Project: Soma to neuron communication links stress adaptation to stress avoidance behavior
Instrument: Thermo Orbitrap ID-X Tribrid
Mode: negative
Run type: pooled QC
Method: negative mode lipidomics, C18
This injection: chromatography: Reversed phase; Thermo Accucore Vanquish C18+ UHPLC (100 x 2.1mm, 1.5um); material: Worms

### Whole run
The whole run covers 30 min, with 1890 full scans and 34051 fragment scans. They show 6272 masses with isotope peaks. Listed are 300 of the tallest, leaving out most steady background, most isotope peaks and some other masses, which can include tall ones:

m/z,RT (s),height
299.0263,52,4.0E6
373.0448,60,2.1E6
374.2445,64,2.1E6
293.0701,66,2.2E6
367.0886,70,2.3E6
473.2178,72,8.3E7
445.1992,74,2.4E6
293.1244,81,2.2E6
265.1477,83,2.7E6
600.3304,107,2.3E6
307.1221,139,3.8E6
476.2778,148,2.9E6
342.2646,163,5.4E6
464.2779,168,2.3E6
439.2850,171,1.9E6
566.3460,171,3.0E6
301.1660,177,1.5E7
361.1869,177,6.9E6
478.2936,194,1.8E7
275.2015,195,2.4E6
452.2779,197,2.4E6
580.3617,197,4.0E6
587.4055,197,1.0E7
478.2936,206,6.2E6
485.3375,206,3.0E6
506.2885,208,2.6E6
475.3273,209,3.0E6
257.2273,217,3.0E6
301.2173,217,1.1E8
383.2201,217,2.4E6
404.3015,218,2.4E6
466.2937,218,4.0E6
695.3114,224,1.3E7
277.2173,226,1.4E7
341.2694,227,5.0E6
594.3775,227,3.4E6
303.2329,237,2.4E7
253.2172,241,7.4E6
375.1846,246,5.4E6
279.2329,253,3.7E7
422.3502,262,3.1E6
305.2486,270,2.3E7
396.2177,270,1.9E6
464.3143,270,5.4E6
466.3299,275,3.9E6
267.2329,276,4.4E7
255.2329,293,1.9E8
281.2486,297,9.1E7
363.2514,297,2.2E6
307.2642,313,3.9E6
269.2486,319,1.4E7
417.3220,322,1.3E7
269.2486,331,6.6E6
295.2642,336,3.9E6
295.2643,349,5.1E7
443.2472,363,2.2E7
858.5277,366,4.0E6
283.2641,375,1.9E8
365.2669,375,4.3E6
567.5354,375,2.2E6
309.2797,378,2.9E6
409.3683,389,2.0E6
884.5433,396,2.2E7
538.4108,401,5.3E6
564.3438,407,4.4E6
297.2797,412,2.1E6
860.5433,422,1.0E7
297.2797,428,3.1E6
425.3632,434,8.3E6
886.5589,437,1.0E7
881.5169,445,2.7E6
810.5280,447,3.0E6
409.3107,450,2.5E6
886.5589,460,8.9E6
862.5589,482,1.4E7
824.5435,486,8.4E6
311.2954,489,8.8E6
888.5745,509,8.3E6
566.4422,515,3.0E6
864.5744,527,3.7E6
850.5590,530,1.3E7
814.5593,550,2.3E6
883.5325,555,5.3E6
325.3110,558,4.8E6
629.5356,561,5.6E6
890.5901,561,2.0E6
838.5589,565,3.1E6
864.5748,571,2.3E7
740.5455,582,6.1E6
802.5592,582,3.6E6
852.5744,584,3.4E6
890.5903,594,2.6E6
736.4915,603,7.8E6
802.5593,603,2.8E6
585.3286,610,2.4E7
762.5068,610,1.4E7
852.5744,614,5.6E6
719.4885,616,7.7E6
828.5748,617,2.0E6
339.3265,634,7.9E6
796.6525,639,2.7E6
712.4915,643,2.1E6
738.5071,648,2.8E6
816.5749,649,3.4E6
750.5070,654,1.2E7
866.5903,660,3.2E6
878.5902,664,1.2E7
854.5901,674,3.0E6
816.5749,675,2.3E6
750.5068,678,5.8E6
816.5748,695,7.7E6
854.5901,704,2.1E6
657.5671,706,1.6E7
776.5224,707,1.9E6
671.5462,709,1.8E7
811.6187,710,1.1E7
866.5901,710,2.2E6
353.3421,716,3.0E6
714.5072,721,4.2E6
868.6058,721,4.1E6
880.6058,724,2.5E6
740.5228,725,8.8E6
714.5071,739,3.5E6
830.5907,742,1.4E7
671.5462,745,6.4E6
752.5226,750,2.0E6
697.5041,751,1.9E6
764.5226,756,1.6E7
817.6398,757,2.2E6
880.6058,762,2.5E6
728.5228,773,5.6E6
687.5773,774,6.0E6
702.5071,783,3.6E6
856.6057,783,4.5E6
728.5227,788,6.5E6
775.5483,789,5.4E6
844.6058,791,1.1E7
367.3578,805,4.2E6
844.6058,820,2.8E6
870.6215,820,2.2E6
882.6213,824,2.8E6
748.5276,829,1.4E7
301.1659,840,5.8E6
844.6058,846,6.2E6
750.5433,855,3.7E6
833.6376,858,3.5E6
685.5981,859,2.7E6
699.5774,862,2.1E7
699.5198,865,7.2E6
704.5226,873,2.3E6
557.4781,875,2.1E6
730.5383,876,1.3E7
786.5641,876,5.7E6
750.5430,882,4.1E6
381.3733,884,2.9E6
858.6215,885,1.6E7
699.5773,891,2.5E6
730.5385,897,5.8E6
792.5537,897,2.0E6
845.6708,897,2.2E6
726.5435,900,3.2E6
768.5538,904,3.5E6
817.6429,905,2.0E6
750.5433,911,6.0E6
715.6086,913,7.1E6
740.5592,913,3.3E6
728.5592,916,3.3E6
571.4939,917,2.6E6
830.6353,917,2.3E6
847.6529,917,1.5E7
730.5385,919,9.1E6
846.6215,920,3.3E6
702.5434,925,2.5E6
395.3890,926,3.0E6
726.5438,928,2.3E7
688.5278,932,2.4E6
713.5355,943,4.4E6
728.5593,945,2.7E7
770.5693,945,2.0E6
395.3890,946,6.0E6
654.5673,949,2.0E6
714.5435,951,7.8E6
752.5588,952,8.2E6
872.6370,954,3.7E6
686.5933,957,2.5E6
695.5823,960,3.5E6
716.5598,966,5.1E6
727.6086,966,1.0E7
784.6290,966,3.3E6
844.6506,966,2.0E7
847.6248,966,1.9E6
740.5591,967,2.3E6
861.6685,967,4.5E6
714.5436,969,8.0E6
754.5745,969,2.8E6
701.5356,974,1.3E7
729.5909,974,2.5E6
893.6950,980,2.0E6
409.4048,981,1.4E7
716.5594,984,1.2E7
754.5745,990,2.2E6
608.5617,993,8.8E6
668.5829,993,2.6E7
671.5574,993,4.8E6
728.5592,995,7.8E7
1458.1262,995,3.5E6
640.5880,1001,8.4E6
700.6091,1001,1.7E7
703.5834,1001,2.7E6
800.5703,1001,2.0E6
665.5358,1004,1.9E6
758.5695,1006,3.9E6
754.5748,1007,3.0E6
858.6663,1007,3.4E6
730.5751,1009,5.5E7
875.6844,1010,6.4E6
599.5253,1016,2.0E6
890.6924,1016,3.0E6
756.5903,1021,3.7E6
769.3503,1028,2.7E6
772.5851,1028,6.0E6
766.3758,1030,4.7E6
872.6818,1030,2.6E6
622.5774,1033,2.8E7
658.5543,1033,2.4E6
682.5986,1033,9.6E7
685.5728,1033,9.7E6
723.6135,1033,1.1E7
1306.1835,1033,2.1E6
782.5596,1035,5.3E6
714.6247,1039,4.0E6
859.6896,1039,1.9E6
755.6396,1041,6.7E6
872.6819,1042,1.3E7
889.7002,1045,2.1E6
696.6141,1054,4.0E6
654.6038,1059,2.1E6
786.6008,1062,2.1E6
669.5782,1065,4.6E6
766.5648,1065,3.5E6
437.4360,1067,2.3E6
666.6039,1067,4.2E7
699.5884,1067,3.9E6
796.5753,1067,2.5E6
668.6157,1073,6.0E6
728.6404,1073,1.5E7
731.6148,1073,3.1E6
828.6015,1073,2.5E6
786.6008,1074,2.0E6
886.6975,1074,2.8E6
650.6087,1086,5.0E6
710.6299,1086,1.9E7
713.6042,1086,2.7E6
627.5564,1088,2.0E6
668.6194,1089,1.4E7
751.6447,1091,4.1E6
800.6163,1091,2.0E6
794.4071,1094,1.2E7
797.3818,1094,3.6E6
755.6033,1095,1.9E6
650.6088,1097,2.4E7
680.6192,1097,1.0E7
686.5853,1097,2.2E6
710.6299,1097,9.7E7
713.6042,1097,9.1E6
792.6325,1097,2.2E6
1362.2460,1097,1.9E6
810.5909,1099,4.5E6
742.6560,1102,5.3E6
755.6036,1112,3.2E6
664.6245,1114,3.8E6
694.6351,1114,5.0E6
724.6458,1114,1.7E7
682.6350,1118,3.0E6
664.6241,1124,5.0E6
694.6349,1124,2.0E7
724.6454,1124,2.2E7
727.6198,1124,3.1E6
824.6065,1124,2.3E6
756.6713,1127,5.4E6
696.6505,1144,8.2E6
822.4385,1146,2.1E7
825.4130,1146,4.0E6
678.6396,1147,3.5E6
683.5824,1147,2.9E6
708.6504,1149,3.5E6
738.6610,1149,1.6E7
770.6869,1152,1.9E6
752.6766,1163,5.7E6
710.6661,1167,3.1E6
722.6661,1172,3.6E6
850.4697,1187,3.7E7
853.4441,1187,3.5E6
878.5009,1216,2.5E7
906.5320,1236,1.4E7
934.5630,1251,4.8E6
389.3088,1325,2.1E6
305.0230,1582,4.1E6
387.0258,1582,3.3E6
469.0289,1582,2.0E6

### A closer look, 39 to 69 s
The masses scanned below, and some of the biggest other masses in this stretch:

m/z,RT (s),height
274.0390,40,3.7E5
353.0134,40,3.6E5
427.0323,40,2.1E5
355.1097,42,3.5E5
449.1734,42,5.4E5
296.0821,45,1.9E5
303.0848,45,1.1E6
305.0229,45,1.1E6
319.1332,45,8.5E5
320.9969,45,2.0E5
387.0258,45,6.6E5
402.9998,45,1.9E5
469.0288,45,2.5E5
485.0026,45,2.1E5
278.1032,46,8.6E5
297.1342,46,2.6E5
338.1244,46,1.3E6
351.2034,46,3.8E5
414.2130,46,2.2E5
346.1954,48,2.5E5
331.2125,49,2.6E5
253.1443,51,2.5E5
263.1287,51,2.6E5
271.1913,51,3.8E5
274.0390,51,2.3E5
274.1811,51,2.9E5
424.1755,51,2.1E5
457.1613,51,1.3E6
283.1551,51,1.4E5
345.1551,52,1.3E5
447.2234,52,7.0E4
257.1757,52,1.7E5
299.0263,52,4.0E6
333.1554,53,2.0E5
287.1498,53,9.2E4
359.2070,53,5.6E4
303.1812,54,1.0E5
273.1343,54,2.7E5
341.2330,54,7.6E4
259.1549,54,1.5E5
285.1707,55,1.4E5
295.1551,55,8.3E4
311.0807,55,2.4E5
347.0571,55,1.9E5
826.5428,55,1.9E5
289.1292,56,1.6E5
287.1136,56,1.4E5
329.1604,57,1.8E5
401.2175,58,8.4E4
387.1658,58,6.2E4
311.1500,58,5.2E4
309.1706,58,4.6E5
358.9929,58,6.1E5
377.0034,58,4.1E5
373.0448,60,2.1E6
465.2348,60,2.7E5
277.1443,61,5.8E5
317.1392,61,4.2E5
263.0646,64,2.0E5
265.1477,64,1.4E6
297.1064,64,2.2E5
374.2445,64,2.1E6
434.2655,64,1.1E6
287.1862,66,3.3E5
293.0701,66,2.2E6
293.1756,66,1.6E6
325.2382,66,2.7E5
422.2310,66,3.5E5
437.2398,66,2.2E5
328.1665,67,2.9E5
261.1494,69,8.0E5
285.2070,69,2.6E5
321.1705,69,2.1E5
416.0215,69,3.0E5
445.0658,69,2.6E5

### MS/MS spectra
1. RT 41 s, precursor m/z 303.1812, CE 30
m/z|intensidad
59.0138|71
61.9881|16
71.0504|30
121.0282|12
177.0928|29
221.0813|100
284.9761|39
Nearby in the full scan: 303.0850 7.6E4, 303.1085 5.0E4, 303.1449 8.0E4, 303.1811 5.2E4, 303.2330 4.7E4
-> Composition C15H27O6-; not identified further. A better scan would help confirm this. Some main peaks are unassigned, so the spectrum may be mixed. The spectrum may be mixed.

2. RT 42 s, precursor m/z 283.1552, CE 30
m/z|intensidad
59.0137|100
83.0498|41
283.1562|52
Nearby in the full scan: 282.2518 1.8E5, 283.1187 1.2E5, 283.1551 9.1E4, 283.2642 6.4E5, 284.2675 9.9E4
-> Composition C15H23O5-; not identified further.
Peaks:
  59.0137 C2H3O2-
  83.0498 C5H7O-
  283.1562 precursor

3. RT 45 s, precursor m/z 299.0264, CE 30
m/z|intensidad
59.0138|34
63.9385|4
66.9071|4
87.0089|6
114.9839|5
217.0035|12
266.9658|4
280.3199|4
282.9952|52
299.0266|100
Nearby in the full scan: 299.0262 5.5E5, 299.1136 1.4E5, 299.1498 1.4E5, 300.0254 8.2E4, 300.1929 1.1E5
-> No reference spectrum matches. Tentative formulas, best first: C9H7N4O8-, score 0.54. If right, neutral C9H8N4O8, [M-H]-. Under C9H7N4O8-: assigned ions: 87.0089 C3H3O3-, 59.0138 C2H3O2-.

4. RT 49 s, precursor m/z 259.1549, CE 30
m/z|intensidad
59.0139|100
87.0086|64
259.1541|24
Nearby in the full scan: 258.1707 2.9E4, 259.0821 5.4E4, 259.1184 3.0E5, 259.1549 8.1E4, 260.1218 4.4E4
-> Composition C13H23O5-; not identified further.
Peaks:
  59.0139 C2H3O2-
  87.0086 C3H3O3-
  259.1541 precursor

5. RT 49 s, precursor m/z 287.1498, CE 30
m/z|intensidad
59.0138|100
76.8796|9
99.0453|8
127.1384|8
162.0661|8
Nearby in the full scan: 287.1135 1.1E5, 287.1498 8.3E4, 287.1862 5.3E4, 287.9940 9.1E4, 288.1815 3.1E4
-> Composition C14H23O6-; not identified further.
Peaks:
  59.0138 C2H3O2-
  99.0453 C5H7O2-

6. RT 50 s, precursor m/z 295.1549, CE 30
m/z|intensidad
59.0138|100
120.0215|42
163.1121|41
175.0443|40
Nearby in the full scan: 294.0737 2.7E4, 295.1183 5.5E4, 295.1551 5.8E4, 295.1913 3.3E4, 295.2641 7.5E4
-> Composition C16H23O5-; not identified further.
Peaks:
  59.0138 C2H3O2-
  120.0215 C7H4O2-•
  163.1121 C11H15O-

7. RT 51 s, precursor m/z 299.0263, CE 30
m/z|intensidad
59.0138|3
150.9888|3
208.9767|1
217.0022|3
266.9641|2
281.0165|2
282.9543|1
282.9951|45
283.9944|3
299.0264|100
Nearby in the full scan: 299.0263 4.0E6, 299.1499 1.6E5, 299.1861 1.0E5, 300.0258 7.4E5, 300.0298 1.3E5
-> Precursor ion composition C9H7N4O8-; no structure assigned.
Peaks:
  59.0138 C2H3O2-
  281.0165 C9H5N4O7- loss of H2O
  299.0264 precursor

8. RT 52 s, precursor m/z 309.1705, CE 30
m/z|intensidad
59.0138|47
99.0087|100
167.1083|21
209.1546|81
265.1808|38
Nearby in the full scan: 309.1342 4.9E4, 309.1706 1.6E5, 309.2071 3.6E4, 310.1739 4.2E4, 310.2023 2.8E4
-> Ion formula probably C17H25O5-.
Peaks:
  59.0138 C2H3O2-
  99.0087 C4H3O3-
  167.1083 C10H15O2-
  209.1546 C13H21O2-
  265.1808 C16H25O3- loss of CO2

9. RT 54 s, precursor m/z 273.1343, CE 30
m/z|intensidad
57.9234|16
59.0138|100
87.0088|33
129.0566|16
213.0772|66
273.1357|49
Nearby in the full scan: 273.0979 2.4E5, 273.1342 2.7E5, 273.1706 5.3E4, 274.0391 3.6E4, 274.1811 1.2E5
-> Composition C13H21O6-; not identified further.
Peaks:
  59.0138 C2H3O2-
  87.0088 C3H3O3-
  129.0566 C6H9O3-
  213.0772 C10H13O5- loss of C3H8O
  273.1357 precursor

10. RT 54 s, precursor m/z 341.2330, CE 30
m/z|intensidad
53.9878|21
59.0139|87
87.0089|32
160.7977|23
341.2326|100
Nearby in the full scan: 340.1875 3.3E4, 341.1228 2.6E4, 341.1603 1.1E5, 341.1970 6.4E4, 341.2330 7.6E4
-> Composition C19H33O5-; not identified further.
Peaks:
  59.0139 C2H3O2-
  87.0089 C3H3O3-
  341.2326 precursor

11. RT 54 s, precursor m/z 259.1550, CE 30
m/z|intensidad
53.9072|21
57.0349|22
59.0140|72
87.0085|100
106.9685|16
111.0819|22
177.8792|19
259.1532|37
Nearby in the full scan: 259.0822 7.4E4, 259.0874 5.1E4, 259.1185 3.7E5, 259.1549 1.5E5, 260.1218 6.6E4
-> Composition C13H23O5-; not identified further.
Peaks:
  57.0349 C3H5O-
  59.0140 C2H3O2-
  87.0085 C3H3O3-
  111.0819 C7H11O-
  259.1532 precursor

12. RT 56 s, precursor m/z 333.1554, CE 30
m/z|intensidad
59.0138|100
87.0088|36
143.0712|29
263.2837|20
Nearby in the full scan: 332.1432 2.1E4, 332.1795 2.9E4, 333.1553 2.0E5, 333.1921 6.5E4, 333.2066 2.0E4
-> Ion formula probably C15H25O8-.
Peaks:
  59.0138 C2H3O2-
  87.0088 C3H3O3-
  143.0712 C7H11O3-

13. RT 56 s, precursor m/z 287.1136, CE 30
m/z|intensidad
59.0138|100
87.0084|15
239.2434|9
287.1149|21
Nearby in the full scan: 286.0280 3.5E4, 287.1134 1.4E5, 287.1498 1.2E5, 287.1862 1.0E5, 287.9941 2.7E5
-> Ion formula probably C13H19O7-. The spectrum may be mixed.
Peaks:
  59.0138 C2H3O2-
  87.0084 C3H3O3-
  287.1149 precursor

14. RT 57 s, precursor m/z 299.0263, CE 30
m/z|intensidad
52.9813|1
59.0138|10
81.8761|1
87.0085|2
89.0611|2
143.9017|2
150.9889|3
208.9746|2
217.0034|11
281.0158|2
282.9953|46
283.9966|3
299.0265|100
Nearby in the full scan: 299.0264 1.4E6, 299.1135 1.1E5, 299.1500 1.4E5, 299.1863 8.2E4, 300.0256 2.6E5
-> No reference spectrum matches. Tentative formulas, best first: C9H15O7S2-, score 0.10.

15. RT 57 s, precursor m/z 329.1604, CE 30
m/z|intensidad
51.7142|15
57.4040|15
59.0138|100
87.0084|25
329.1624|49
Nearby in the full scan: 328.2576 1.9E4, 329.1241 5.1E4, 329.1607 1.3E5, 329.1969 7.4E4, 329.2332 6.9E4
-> Ion formula probably C16H25O7-. The spectrum may be mixed.
Peaks:
  59.0138 C2H3O2-
  87.0084 C3H3O3-
  329.1624 precursor

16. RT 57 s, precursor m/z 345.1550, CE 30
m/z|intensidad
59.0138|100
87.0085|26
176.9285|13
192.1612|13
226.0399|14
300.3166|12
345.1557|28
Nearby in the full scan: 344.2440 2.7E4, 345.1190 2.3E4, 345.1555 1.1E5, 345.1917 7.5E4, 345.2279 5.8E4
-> Ion formula probably C16H25O8-. The spectrum may be mixed.
Peaks:
  59.0138 C2H3O2-
  87.0085 C3H3O3-
  345.1557 precursor

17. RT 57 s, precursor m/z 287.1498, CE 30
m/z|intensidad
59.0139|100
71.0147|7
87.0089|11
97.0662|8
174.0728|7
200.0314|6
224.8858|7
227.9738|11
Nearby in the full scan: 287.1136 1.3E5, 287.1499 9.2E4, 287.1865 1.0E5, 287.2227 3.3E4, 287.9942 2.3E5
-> Ion formula probably C14H23O6-. The spectrum may be mixed.
Peaks:
  59.0139 C2H3O2-
  71.0147 C3H3O2-
  87.0089 C3H3O3-
  97.0662 C6H9O-

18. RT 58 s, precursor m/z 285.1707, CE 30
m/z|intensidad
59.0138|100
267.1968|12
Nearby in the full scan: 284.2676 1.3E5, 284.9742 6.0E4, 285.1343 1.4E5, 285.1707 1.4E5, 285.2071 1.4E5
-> Ion formula probably C15H25O5-. A better scan would help confirm this. The spectrum may be mixed.
Peaks:
  59.0138 C2H3O2-

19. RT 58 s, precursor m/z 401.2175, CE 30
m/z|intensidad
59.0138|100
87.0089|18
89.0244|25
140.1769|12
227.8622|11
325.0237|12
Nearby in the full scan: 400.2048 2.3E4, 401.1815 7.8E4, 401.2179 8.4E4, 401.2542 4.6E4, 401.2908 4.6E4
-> Composition C20H33O8-; not identified further.
Peaks:
  59.0138 C2H3O2-
  87.0089 C3H3O3-
  89.0244 C3H5O3-

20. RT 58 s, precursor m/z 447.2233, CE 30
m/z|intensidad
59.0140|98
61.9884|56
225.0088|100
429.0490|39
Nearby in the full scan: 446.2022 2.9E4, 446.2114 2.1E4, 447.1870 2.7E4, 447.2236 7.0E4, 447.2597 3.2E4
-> Ion formula probably C21H35O10-. A better scan would help confirm this. Some main peaks are unassigned, so the spectrum may be mixed. The spectrum may be mixed.

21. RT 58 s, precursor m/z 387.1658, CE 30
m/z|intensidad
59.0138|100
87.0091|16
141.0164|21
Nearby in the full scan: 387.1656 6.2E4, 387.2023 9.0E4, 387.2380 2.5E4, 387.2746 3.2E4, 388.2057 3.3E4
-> Ion formula probably C18H27O9-. A better scan would help confirm this. The spectrum may be mixed.
Peaks:
  59.0138 C2H3O2-
  87.0091 C3H3O3-

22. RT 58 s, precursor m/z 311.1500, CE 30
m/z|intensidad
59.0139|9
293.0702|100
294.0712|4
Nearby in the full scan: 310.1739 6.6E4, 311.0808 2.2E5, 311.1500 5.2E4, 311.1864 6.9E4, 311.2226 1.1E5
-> Ion formula probably C16H23O6-. This ion alone may not settle the call. Some main peaks are unassigned, so the spectrum may be mixed. The spectrum may be mixed.

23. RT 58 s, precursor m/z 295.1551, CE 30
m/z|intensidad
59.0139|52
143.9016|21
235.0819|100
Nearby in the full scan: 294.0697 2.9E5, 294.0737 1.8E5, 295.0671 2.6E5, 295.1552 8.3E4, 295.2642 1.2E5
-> Composition C16H23O5-; not identified further. A better scan would help confirm this. The spectrum may be mixed.

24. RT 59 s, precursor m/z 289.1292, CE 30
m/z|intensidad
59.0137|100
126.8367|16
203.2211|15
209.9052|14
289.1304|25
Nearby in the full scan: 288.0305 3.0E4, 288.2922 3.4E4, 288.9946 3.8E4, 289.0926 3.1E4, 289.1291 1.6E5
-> Composition C13H21O7-; not identified further. A better scan would help confirm this.
Peaks:
  59.0137 C2H3O2-
  289.1304 precursor

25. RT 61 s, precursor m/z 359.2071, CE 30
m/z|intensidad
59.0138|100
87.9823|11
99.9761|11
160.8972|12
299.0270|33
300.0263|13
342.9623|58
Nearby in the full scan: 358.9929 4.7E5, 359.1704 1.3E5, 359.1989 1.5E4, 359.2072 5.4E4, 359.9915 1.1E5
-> Ion formula probably C18H31O7-. A better scan would help confirm this. The spectrum may be mixed.

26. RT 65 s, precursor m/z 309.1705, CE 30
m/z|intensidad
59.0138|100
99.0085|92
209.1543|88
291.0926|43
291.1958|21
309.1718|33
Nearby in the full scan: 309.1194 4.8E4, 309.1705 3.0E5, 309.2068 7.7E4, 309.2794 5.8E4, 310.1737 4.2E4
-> Ion formula probably C17H25O5-.
Peaks:
  59.0138 C2H3O2-
  99.0085 C4H3O3-
  209.1543 C13H21O2-
  309.1718 precursor

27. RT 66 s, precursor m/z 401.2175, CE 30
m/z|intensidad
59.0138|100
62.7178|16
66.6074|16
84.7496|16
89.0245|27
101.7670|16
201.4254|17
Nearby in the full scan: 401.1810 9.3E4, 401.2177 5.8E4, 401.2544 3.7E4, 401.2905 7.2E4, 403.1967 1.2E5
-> Composition C20H33O8-; not identified further. A better scan would help confirm this. The spectrum may be mixed.
Peaks:
  59.0138 C2H3O2-
  89.0245 C3H5O3-

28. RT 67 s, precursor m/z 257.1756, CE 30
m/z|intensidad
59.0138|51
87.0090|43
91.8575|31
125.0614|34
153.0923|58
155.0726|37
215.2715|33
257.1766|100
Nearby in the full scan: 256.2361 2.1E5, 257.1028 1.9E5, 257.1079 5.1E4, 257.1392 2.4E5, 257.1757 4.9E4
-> Composition C14H25O4-; not identified further.
Peaks:
  59.0138 C2H3O2-
  87.0090 C3H3O3-
  125.0614 C7H9O2-
  153.0923 C9H13O2-
  257.1766 precursor

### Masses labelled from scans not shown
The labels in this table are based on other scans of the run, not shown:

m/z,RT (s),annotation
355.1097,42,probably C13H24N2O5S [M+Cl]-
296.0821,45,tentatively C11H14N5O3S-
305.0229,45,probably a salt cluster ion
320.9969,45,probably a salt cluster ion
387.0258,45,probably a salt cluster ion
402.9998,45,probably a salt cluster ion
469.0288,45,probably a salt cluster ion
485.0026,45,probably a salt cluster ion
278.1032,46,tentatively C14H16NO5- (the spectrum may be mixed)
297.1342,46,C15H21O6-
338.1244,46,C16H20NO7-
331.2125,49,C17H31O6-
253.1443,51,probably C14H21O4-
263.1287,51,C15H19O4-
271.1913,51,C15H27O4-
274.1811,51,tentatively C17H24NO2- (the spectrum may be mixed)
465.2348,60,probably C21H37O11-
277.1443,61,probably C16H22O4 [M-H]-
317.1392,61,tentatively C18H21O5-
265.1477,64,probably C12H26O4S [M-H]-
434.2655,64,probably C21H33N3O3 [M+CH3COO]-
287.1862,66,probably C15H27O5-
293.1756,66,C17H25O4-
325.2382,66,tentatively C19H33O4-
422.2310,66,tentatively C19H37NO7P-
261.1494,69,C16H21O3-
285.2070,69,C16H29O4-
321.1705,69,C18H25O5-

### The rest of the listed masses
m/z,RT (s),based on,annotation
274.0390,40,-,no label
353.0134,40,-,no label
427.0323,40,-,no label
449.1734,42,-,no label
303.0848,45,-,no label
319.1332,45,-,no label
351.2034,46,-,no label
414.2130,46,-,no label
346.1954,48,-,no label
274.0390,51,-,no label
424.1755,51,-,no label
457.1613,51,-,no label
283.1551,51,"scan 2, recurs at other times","C15H23O5- (perhaps background, or a peak's tail)"
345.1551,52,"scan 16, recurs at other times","tentatively C16H25O8- (the spectrum may be mixed) (perhaps background, or a peak's tail)"
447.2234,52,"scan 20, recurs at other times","tentatively C21H35O10- (the spectrum may be mixed) (perhaps background, or a peak's tail)"
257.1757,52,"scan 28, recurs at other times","C14H25O4- (perhaps background, or a peak's tail)"
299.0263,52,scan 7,C9H7N4O8-
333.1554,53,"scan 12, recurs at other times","tentatively C15H25O8- (perhaps background, or a peak's tail)"
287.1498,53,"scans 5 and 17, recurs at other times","C14H23O6- (perhaps background, or a peak's tail)"
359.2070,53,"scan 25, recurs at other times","tentatively C18H31O7- (the spectrum may be mixed) (perhaps background, or a peak's tail)"
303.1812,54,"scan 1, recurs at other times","probably C15H27O6- (the spectrum may be mixed) (perhaps background, or a peak's tail)"
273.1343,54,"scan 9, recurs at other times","C13H21O6- (perhaps background, or a peak's tail)"
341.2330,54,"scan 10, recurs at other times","C19H33O5- (perhaps background, or a peak's tail)"
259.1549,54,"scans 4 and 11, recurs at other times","C13H23O5- (perhaps background, or a peak's tail)"
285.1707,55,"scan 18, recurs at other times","tentatively C15H25O5- (the spectrum may be mixed) (perhaps background, or a peak's tail)"
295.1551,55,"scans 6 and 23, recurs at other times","C16H23O5- (perhaps background, or a peak's tail)"
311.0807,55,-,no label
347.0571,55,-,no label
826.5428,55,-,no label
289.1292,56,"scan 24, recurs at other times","probably C13H21O7- (perhaps background, or a peak's tail)"
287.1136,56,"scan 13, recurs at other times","tentatively C13H19O7- (the spectrum may be mixed) (perhaps background, or a peak's tail)"
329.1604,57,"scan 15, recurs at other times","tentatively C16H25O7- (the spectrum may be mixed) (perhaps background, or a peak's tail)"
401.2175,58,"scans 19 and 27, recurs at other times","C20H33O8- (perhaps background, or a peak's tail)"
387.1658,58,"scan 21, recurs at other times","tentatively C18H27O9- (the spectrum may be mixed) (perhaps background, or a peak's tail)"
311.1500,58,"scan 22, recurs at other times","tentatively C16H23O6- (the spectrum may be mixed) (perhaps background, or a peak's tail)"
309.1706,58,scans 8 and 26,tentatively C17H25O5-
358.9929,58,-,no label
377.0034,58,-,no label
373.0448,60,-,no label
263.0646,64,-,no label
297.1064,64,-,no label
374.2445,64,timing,probably [M-H]- of the molecule that gives 434.2655 (C21H33N3O3)
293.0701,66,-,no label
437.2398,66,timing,probably [M+NO3]- of the molecule that gives 434.2655 (C21H33N3O3)
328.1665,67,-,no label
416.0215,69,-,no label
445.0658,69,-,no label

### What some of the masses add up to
- At 64 s, 3 masses probably come from one molecule, C21H33N3O3: 434.2655 [M+CH3COO]-, 374.2445 [M-H]- and 437.2398 [M+NO3]-.